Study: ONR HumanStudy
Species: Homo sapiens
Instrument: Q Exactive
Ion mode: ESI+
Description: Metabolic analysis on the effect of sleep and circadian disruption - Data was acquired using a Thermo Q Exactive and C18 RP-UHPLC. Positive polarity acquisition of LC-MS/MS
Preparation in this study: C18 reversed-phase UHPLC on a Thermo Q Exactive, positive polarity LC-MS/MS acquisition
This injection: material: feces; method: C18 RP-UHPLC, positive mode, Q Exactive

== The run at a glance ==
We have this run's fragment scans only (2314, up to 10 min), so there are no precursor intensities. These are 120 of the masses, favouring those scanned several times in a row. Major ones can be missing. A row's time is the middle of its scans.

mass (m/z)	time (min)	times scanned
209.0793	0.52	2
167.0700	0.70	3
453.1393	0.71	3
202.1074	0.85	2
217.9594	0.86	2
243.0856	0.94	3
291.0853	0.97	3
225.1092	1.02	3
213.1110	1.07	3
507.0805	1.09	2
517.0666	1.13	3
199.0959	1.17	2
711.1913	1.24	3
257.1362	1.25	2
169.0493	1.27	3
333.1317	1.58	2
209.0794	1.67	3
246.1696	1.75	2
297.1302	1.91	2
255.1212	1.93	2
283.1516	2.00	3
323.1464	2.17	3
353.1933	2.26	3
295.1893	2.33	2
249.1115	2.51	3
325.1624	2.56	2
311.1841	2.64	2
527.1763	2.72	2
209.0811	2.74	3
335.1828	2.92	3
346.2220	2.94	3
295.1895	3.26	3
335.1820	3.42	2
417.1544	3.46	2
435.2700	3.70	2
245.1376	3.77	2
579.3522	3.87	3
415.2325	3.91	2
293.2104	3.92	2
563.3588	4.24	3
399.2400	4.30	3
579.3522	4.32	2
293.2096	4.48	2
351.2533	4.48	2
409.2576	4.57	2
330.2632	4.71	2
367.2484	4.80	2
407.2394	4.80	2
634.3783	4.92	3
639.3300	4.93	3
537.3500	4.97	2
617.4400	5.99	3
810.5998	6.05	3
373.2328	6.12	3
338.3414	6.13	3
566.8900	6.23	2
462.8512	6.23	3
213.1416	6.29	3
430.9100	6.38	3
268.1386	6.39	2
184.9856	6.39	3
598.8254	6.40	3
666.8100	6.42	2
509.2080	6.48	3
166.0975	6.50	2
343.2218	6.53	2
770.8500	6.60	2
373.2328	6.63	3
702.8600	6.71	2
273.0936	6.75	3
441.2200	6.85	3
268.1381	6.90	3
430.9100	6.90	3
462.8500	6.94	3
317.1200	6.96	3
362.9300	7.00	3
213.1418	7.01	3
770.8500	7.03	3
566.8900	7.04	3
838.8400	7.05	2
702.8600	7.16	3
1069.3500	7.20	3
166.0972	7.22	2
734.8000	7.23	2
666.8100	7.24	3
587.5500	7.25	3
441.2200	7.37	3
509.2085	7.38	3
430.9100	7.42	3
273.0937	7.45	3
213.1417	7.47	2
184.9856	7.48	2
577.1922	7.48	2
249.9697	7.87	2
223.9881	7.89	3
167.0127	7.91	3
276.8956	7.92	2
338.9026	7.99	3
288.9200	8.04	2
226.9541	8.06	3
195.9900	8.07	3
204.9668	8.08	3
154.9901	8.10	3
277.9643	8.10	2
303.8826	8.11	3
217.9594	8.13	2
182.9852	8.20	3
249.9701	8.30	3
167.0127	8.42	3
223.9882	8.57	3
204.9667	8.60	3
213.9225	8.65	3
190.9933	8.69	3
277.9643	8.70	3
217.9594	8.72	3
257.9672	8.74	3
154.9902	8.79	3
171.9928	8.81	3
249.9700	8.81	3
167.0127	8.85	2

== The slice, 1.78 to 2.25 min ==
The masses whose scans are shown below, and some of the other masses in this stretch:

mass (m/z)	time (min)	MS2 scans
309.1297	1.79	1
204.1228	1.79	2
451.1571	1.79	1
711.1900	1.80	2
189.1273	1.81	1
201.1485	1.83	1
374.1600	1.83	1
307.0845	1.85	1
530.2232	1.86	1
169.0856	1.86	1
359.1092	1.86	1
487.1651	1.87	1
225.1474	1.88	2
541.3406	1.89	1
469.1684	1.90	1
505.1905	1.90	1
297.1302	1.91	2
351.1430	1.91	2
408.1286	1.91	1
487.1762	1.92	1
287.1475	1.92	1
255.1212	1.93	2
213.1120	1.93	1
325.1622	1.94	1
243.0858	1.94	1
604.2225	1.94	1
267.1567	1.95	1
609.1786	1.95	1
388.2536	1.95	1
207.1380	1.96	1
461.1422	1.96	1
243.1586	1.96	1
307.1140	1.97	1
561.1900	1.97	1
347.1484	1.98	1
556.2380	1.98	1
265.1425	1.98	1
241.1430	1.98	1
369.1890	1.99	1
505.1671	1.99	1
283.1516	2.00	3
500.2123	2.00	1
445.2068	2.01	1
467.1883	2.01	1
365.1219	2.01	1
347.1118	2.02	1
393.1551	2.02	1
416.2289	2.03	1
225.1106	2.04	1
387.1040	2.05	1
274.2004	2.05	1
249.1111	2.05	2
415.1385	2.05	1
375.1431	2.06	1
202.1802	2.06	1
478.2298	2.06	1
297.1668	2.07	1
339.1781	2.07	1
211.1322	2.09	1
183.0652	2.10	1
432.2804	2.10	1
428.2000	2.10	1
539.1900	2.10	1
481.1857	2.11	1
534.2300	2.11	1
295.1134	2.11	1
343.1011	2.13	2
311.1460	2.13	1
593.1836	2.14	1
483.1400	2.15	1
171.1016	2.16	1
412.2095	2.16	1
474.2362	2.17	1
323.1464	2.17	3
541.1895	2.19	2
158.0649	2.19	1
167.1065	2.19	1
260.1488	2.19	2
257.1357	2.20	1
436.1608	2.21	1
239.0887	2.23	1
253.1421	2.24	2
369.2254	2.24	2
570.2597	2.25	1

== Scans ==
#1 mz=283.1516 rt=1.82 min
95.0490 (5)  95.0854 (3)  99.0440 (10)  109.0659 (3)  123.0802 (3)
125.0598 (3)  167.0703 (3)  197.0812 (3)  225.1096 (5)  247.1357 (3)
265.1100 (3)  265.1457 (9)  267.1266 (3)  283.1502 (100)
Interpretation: Small ions: 95.0854 C7H11+. Formula: undetermined. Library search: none.

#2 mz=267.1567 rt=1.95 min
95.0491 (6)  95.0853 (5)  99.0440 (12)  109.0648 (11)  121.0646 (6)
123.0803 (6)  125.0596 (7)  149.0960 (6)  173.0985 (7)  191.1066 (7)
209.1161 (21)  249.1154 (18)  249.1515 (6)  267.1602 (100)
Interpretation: Tentative composition C15H23O4+. This scan alone may not settle the call.

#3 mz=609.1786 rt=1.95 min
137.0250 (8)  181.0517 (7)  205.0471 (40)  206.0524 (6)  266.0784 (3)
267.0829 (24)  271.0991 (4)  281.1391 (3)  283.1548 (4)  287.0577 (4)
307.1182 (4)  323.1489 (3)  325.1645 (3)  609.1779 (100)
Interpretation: C26H34NaO15+; most likely C26H34O15 as [M+Na]+. No structure assigned.
Ranked candidates for C26H34O15 [M+Na]+: COc1cc(C(=O)OCC2OC(Oc3c(OC)cc(C(O)C(O)CO)cc3OC)C(O)C(O)C2O)cc(OC)c1O (in silico) 0.12; COc1cc(C(=O)OCC2OC(OC(CO)C(O)c3cc(OC)c(O)c(OC)c3)C(O)C(O)C2O)cc(OC)c1O 0.04; none of these 0.84

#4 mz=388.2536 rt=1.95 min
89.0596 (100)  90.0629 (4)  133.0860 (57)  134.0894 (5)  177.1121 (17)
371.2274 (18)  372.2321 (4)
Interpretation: Mass differences fit NH3 to 371.2274. [M+NH4]+ of C16H34O9, probably Octaethylene glycol, OCCOCCOCCOCCOCCOCCOCCOCCO. Class: Organooxygen compounds.
Ranked candidates for C16H34O9 [M+NH4]+: Octaethylene glycol, OCCOCCOCCOCCOCCOCCOCCOCCO 0.88; none of these 0.12

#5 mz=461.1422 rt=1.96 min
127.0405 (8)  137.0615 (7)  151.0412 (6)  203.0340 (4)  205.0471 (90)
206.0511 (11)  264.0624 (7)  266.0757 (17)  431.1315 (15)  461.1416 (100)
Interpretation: Mass differences fit CH2O to 431.1315. Fragment formulas: 431.1315 C20H24NaO9+, 205.0471 C9H10NaO4+, 203.0340 C11H7O4+. C21H26NaO10+; most likely C21H26O10 as [M+Na]+. No structure assigned.
Ranked candidates for C21H26O10 [M+Na]+: COc1cc(C(O)C(CO)Oc2c(OC)cc(C(=O)C(O)CO)cc2OC)ccc1O (in silico) 0.11; none of these 0.89

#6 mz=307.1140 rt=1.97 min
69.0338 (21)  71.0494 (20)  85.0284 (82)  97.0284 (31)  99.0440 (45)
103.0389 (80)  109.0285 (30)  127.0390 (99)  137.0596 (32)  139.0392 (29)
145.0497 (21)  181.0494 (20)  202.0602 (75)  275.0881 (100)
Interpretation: Mass differences fit CH4O to 275.0881. Small ions: 103.0389 C4H7O3+, 85.0284 C4H5O2+. Formula: undetermined. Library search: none.

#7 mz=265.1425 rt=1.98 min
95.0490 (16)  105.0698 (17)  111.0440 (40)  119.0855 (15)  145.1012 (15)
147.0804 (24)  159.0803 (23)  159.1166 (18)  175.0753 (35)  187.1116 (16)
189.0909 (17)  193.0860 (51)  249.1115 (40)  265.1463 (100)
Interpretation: Mass differences fit C6H10O4 to 119.0855. Formula candidates: C15H21O4+ 0.90. Under C15H21O4+: assigned product ions: 249.1115 C14H17O4+, 193.0860 C11H13O3+, 175.0753 C11H11O2+, 111.0440 C6H7O2+. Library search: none. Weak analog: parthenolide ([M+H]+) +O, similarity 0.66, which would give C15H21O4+.

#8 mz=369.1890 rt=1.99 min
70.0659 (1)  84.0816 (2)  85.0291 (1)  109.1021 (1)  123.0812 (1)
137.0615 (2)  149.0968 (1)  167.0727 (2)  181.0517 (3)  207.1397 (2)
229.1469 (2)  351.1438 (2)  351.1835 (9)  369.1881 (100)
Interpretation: Small ions: 149.0968 C10H13O+, 109.1021 C8H13+, 85.0291 C4H5O2+, 84.0816 C5H10N+, 70.0659 C4H8N+. Formula: undetermined. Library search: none.

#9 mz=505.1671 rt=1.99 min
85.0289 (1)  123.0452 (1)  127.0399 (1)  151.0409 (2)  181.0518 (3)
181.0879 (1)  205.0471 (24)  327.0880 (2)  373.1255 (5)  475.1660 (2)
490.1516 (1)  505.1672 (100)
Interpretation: Mass differences fit C5H8O4 to 373.1255. Fragments: 327.0880 C9H20NaO11+, 205.0471 C9H10NaO4+, 127.0399 C6H7O3+, 85.0289 C4H5O2+. C23H30NaO11+; most likely C23H30O11 as [M+Na]+. No structure assigned.

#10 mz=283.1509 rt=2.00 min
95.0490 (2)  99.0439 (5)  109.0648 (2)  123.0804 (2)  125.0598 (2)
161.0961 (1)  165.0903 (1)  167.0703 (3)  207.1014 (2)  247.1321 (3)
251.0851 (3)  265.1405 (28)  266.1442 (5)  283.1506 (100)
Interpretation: Mass differences fit H2O to 265.1405. Assigned product ions: 265.1405 C13H22NaO4+, 99.0439 C5H7O2+. C13H24NaO5+; most likely C13H24O5 as [M+Na]+. No structure assigned.

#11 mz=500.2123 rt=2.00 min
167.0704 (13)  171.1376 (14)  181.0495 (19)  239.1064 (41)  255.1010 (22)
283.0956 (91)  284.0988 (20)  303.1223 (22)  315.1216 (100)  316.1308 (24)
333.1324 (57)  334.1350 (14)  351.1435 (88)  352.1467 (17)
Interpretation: Appears at about the same time as scan 9, and together they fit one molecule, C23H30O11, as [M+Na]+ there and [M+NH4]+ here. So this ion is probably C23H34NO11+.

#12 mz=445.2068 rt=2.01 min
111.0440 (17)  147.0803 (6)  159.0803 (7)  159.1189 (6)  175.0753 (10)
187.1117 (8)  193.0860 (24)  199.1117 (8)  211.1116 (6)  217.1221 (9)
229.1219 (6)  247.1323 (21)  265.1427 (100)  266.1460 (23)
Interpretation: Peaks explained: 265.1427 C15H21O4+, 247.1323 C15H19O3+, 193.0860 C11H13O3+. [M+H]+ of C21H32O10; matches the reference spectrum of CC(C=CC1(O)C2(C)COC1(C)CC(OC1OC(CO)C(O)C(O)C1O)C2)=CC(=O)O. Stereochemistry is not determined. Class: Lipids and lipid-like molecules / Prenol lipids.

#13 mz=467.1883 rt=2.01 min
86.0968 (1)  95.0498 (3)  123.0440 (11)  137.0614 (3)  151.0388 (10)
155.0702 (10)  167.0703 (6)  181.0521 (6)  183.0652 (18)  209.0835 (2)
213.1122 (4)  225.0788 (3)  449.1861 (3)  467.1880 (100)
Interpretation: Appears at about the same time as scan 12, and the two masses fit one molecule, C21H32O10, as [M+H]+ there and [M+Na]+ here. Without that clue: [M+Na]+ of C21H32O10; a weak lead is dihydrophaseic acid 4-O-glucoside, CC(C=CC1(O)C2(C)COC1(C)CC(OC1OC(CO)C(O)C(O)C1O)C2)=CC(=O)O or something close to it. Class: Prenol lipids. This ion alone may not settle the call.

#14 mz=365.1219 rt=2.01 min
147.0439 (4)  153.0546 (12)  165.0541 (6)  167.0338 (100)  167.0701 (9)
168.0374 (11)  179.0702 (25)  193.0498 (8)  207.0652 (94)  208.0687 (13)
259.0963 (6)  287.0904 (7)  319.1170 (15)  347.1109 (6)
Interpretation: Mass differences fit CH2O2 to 319.1170. Assigned ions: 319.1170 C17H19O6+, 207.0652 C11H11O4+, 179.0702 C10H11O3+, 167.0701 C9H11O3+, 167.0338 C8H7O4+, 153.0546 C8H9O3+. Tentative composition C18H21O8+.

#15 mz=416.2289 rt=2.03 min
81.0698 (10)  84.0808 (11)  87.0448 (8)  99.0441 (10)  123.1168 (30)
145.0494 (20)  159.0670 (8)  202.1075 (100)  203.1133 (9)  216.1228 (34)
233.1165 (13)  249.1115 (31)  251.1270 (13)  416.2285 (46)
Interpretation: C20H34NO8+; most likely C20H33NO8 as [M+H]+. No structure assigned. This scan alone may not settle the call.

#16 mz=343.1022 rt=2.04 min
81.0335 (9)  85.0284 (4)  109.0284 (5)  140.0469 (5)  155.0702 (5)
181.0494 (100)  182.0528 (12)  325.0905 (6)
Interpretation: Mass differences fit C6H10O5 to 181.0494. Peaks explained: 325.0905 C15H17O8+, 181.0494 C9H9O4+, 109.0284 C6H5O2+, 81.0335 C5H5O+. [M+H-H2O]+ of C15H20O10; a weak lead is COc1cc(C(=O)OCC2OC(O)C(O)C(O)C2O)cc(OC)c1O or something close to it. Class: Tannins.
Ranked candidates for C15H20O10 [M+H-H2O]+: COc1cc(C(=O)OCC2OC(O)C(O)C(O)C2O)cc(OC)c1O 0.35; Benzoic acid + 1O, 2MeO, O-Hex, COc1cc(C(=O)OC2OC(CO)C(O)C(O)C2O)cc(OC)c1O 0.05; none of these 0.60

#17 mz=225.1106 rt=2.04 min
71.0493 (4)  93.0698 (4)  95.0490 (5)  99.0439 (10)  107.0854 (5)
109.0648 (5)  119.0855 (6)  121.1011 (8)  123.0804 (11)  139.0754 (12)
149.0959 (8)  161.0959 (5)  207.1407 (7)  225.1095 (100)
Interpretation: Mass differences fit CH2O2 + H2O to 161.0959. Formula candidates: C12H17O4+ 0.81. If right, neutral C12H16O4, [M+H]+. Under C12H17O4+: assigned product ions: 149.0959 C10H13O+, 139.0754 C8H11O2+, 99.0439 C5H7O2+. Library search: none.

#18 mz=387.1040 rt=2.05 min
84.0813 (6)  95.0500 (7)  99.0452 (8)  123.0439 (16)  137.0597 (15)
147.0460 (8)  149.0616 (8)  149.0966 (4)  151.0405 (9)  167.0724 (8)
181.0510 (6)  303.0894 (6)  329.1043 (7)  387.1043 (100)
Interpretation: Small ions: 149.0966 C10H13O+, 99.0452 C5H7O2+, 95.0500 C6H7O+, 84.0813 C5H10N+. Formula: undetermined. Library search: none.

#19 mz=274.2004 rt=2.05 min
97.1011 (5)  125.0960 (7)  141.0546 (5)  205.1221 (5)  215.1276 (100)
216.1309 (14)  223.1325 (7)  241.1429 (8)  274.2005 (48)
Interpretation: Mass differences fit C3H9N to 215.1276. C14H28NO4+; most likely C14H28NO4 as [M]+. No structure assigned.
Ranked candidates for C14H28NO4 [M]+: 2-(8-carboxyoctanoyloxy)ethyl-trimethylazanium, C[N+](C)(C)CCOC(=O)CCCCCCCC(=O)O (in silico) 0.11; none of these 0.89

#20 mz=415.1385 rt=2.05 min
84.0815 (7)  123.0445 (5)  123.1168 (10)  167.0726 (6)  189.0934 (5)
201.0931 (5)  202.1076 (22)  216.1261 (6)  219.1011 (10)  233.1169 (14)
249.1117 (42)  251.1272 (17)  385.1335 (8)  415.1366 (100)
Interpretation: Small ions: 123.1168 C9H15+, 123.0445 C7H7O2+, 84.0815 C5H10N+. Formula: undetermined. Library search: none.

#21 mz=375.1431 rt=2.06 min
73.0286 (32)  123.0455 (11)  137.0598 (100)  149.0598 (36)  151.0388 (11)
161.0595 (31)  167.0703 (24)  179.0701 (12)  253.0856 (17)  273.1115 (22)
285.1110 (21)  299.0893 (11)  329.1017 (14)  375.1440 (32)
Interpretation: Mass differences fit C2H6O to 329.1017. Assigned ions: 273.1115 C16H17O4+, 167.0703 C9H11O3+, 161.0595 C10H9O2+, 149.0598 C9H9O2+, 137.0598 C8H9O2+, 73.0286 C3H5O2+. [M+H]+ of C20H22O7; a weak lead is COc1cc(C2Oc3c(OC)cc(C(=O)CCO)cc3C2CO)ccc1O or something close to it.
Ranked candidates: COc1cc(C2Oc3c(OC)cc(C(=O)CCO)cc3C2CO)ccc1O as [M+H]+ 0.38; COc1cc(C(O)C(CO)Oc2ccc(C(=O)CCO)cc2OC)ccc1O as [M+H-H2O]+ 0.04; none of these 0.58

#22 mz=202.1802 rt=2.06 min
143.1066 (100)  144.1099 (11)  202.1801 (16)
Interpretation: Mass differences fit C3H9N to 143.1066. [M]+ of C11H24NO2; best candidate, uncertain: Hexanoylcholine, CCCCCC(=O)OCC[N+](C)(C)C. Class: Organonitrogen compounds.
Ranked candidates for C11H24NO2 [M]+: Hexanoylcholine, CCCCCC(=O)OCC[N+](C)(C)C 0.51; none of these 0.49

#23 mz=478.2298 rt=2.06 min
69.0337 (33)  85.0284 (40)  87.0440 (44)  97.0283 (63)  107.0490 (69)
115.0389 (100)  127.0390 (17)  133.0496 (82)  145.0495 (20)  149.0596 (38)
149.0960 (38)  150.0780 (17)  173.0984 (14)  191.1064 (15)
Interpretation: Fragment formulas: 133.0496 C5H9O4+, 115.0389 C5H7O3+, 107.0490 C7H7O+, 97.0283 C5H5O2+, 87.0440 C4H7O2+, 85.0284 C4H5O2+. C21H32O11, [M+NH4]+, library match (level 2). SMILES CC(CCc1ccc(O)cc1)OC1OC(COC2OCC(O)(CO)C2O)C(O)C(O)C1O Isomers are not excluded. Class: Lipids and lipid-like molecules > Fatty Acyls.

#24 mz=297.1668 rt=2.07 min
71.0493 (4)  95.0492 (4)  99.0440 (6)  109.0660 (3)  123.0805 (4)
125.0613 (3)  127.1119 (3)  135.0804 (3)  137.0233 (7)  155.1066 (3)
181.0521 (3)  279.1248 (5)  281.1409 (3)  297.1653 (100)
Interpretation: Formula: undetermined. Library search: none.

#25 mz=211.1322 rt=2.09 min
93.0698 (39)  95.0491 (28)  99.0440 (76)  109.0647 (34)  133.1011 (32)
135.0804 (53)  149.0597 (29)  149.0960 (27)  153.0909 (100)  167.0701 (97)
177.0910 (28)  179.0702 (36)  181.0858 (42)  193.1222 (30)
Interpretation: Mass differences fit H2O to 193.1222. C12H19O3+; most likely C12H18O3 as [M+H]+. No structure assigned. This scan alone may not settle the call.

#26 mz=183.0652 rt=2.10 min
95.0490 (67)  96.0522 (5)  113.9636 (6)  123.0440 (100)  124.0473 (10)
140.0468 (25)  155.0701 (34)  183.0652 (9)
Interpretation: Assigned product ions: 123.0440 C7H7O2+, 95.0490 C6H7O+. C9H10O4, seen as [M+H]+. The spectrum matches Syringaldehyde, COc1cc(C=O)cc(OC)c1O (MSI level 2). Compound class: Benzenoids > Phenols.

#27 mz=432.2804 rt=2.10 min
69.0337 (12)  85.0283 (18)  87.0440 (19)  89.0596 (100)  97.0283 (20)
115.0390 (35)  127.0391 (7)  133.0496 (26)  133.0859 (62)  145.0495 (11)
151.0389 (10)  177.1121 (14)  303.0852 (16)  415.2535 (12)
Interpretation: Mass differences fit NH3 to 415.2535. Fragment formulas: 133.0859 C6H13O3+, 115.0390 C5H7O3+, 89.0596 C4H9O2+. [M+NH4]+ of C18H38O10; best candidate, uncertain: Nonaethylene glycol, OCCOCCOCCOCCOCCOCCOCCOCCOCCO. Class: Organooxygen compounds.
Ranked candidates for C18H38O10 [M+NH4]+: Nonaethylene glycol, OCCOCCOCCOCCOCCOCCOCCOCCOCCO 0.69; none of these 0.31

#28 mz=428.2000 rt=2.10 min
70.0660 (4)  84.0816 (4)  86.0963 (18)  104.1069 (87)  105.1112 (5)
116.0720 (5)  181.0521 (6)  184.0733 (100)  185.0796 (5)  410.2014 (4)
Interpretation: Assigned ions: 184.0733 C5H15NO4P+, 104.1069 C5H14NO+, 86.0963 C5H12N+. Probably LPC 9:1;O2, C17H34NO9P, as [M+H]+.

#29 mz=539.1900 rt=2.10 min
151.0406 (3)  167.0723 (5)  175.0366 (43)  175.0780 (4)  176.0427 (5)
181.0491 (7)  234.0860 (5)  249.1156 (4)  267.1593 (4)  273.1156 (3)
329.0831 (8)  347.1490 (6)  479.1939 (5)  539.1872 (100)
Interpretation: C27H32NaO10+; most likely C27H32O10 as [M+Na]+. No structure assigned. This ion alone may not settle the call.

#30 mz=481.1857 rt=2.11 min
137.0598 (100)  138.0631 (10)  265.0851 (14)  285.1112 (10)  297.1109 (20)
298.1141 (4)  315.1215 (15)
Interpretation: Peaks explained: 315.1215 C18H19O5+, 297.1109 C18H17O4+, 137.0598 C8H9O2+. Tentative composition C27H29O8+.

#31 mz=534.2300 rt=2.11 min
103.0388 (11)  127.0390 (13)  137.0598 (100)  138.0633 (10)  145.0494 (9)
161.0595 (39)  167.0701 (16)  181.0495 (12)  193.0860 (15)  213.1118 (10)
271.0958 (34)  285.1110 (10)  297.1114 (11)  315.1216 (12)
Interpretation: Assigned product ions: 271.0958 C16H15O4+, 161.0595 C10H9O2+, 137.0598 C8H9O2+. C27H36NO10+; most likely C27H32O10 as [M+NH4]+. No structure assigned.
Ranked candidates for C27H32O10 [M+NH4]+: COc1cc(C(O)C(CO)Oc2ccc(C(O)C(CO)c3ccc(O)c(OC)c3)cc2OC)ccc1O 0.18; none of these 0.82

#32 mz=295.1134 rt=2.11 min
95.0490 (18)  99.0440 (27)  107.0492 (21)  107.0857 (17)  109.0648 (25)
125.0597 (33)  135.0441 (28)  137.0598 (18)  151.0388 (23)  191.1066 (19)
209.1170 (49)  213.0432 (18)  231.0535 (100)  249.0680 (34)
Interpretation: Small ions: 107.0857 C8H11+. Formula: undetermined. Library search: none.

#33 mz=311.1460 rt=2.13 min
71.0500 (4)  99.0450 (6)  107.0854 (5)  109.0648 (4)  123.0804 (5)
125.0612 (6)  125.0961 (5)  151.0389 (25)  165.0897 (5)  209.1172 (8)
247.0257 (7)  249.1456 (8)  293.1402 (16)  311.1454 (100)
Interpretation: Mass differences fit C6H10O4 to 165.0897. C14H24NaO6+; most likely C14H24O6 as [M+Na]+. No structure assigned. This scan alone may not settle the call.

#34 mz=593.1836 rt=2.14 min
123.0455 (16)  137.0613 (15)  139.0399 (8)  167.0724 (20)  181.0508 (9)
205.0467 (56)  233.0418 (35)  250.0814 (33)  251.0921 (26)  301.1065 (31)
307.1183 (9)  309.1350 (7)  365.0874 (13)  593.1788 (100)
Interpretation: C26H34NaO14+; most likely C26H34O14 as [M+Na]+. No structure assigned. This scan alone may not settle the call.

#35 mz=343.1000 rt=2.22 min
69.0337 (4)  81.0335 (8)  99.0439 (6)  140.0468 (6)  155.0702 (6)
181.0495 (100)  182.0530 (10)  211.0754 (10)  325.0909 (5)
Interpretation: Fragment formulas: 211.0754 C14H11O2+, 181.0495 C9H9O4+, 155.0702 C8H11O3+, 81.0335 C5H5O+. [M+H-H2O]+ of C15H20O10; a weak lead is COc1cc(C(=O)OCC2OC(O)C(O)C(O)C2O)cc(OC)c1O or something close to it.
Ranked candidates for C15H20O10 [M+H-H2O]+: COc1cc(C(=O)OCC2OC(O)C(O)C(O)C2O)cc(OC)c1O 0.24; Benzoic acid + 1O, 2MeO, O-Hex, COc1cc(C(=O)OC2OC(CO)C(O)C(O)C2O)cc(OC)c1O 0.06; none of these 0.70

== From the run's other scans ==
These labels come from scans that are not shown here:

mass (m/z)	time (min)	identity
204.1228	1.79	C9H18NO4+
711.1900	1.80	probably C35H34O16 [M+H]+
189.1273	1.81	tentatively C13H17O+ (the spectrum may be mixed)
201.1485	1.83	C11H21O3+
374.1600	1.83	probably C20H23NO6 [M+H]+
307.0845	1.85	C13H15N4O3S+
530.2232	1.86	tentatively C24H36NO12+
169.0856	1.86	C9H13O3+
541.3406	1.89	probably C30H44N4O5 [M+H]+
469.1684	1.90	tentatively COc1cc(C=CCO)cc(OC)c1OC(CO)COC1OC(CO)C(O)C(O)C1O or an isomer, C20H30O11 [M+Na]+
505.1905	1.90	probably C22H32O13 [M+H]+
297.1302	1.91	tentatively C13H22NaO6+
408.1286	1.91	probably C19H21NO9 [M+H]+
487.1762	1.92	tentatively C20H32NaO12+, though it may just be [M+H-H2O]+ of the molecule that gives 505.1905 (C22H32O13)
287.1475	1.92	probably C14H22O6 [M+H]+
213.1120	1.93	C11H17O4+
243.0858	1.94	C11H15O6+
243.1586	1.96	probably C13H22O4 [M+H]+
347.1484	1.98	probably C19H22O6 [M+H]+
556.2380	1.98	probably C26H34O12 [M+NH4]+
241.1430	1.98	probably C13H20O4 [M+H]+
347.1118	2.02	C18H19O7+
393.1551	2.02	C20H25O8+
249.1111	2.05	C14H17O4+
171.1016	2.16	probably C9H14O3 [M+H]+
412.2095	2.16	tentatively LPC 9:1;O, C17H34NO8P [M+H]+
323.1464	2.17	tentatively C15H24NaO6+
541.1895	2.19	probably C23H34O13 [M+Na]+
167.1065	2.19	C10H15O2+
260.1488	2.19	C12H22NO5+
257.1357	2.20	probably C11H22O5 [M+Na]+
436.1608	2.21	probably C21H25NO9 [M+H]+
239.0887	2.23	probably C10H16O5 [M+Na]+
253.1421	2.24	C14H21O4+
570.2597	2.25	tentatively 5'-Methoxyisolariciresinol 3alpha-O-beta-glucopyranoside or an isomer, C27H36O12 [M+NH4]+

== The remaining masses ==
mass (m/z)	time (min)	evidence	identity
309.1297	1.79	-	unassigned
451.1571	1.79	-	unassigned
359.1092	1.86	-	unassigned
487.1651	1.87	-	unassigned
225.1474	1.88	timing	probably [M+H-H2O]+ of the molecule that gives 243.1586 (C13H22O4)
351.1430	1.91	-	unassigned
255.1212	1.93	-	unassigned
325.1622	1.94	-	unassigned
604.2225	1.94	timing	probably [M+NH4]+ of the molecule that gives 609.1786 (C26H34O15)
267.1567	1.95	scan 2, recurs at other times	tentatively C15H23O4+ (perhaps background, or a peak's tail)
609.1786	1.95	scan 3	probably C26H34O15 [M+Na]+
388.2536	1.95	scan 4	likely Octaethylene glycol, C16H34O9 [M+NH4]+, usually a lab contaminant
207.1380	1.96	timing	probably [M+H-2H2O]+ of the molecule that gives 243.1586 (C13H22O4)
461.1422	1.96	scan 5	probably C21H26O10 [M+Na]+
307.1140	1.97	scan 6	unassigned
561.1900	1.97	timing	probably [M+Na]+ of the molecule that gives 556.2380 (C26H34O12)
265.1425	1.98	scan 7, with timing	probably [M+Na]+ of the molecule that gives 243.1586 (C13H22O4)
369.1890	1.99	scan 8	unassigned
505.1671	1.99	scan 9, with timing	probably C23H30O11 [M+Na]+, though it may just be [M+2Na-H]+ of the molecule that gives 478.2298 (C21H32O11)
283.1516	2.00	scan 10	probably C13H24O5 [M+Na]+
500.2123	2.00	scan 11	probably C23H30O11 [M+NH4]+
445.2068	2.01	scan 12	putatively CC(C=CC1(O)C2(C)COC1(C)CC(OC1OC(CO)C(O)C(O)C1O)C2)=CC(=O)O or an isomer, C21H32O10 [M+H]+
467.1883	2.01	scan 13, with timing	tentatively dihydrophaseic acid 4-O-glucoside or an isomer, C21H32O10 [M+Na]+, though it may just be [M+Na]+ of the molecule that gives 445.2068 (C21H32O10)
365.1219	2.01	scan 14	tentatively C18H21O8+
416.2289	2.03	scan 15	probably C20H33NO8 [M+H]+
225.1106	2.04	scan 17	unassigned
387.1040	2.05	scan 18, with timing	probably [2M+Na]+ of the molecule that gives 183.0652 (putatively Syringaldehyde)
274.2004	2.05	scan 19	probably C14H28NO4 [M]+
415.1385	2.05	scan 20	unassigned
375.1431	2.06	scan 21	tentatively COc1cc(C2Oc3c(OC)cc(C(=O)CCO)cc3C2CO)ccc1O or an isomer, C20H22O7 [M+H]+
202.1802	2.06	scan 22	tentatively Hexanoylcholine, C11H24NO2 [M]+
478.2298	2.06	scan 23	putatively CC(CCc1ccc(O)cc1)OC1OC(COC2OCC(O)(CO)C2O)C(O)C(O)C1O or an isomer, C21H32O11 [M+NH4]+
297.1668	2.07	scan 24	unassigned
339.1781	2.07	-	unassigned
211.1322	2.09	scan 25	probably C12H18O3 [M+H]+
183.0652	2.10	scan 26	putatively Syringaldehyde, C9H10O4 [M+H]+
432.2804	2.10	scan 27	tentatively Nonaethylene glycol, C18H38O10 [M+NH4]+, usually a lab contaminant
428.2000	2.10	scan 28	likely LPC 9:1;O2, C17H34NO9P [M+H]+
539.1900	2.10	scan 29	probably C27H32O10 [M+Na]+
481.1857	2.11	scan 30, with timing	probably [M+H-2H2O]+ of the molecule that gives 534.2300 (C27H32O10)
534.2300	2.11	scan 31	probably C27H32O10 [M+NH4]+
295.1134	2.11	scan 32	unassigned
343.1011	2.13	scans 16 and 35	tentatively COc1cc(C(=O)OCC2OC(O)C(O)C(O)C2O)cc(OC)c1O or an isomer, C15H20O10 [M+H-H2O]+
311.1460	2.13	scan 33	probably C14H24O6 [M+Na]+
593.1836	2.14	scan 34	probably C26H34O14 [M+Na]+
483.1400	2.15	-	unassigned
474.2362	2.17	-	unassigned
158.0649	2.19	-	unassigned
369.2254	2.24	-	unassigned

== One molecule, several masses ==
- At 1.95 min, 2 masses probably come from one molecule, C26H34O15: 609.1786 [M+Na]+ and 604.2225 [M+NH4]+.
- At 1.96 min, 4 masses probably come from one molecule, C13H22O4: 243.1586 [M+H]+, 265.1425 [M+Na]+, 225.1474 [M+H-H2O]+ and 207.1380 [M+H-2H2O]+.
- At 1.98 min, 2 masses probably come from one molecule, C26H34O12: 556.2380 [M+NH4]+ and 561.1900 [M+Na]+.
- At 2.10 min, 2 masses probably come from one molecule, putatively Syringaldehyde (C9H10O4): 183.0652 [M+H]+ and 387.1040 [2M+Na]+.
- At 2.11 min, 2 masses probably come from one molecule, C27H32O10: 534.2300 [M+NH4]+ and 481.1857 [M+H-2H2O]+.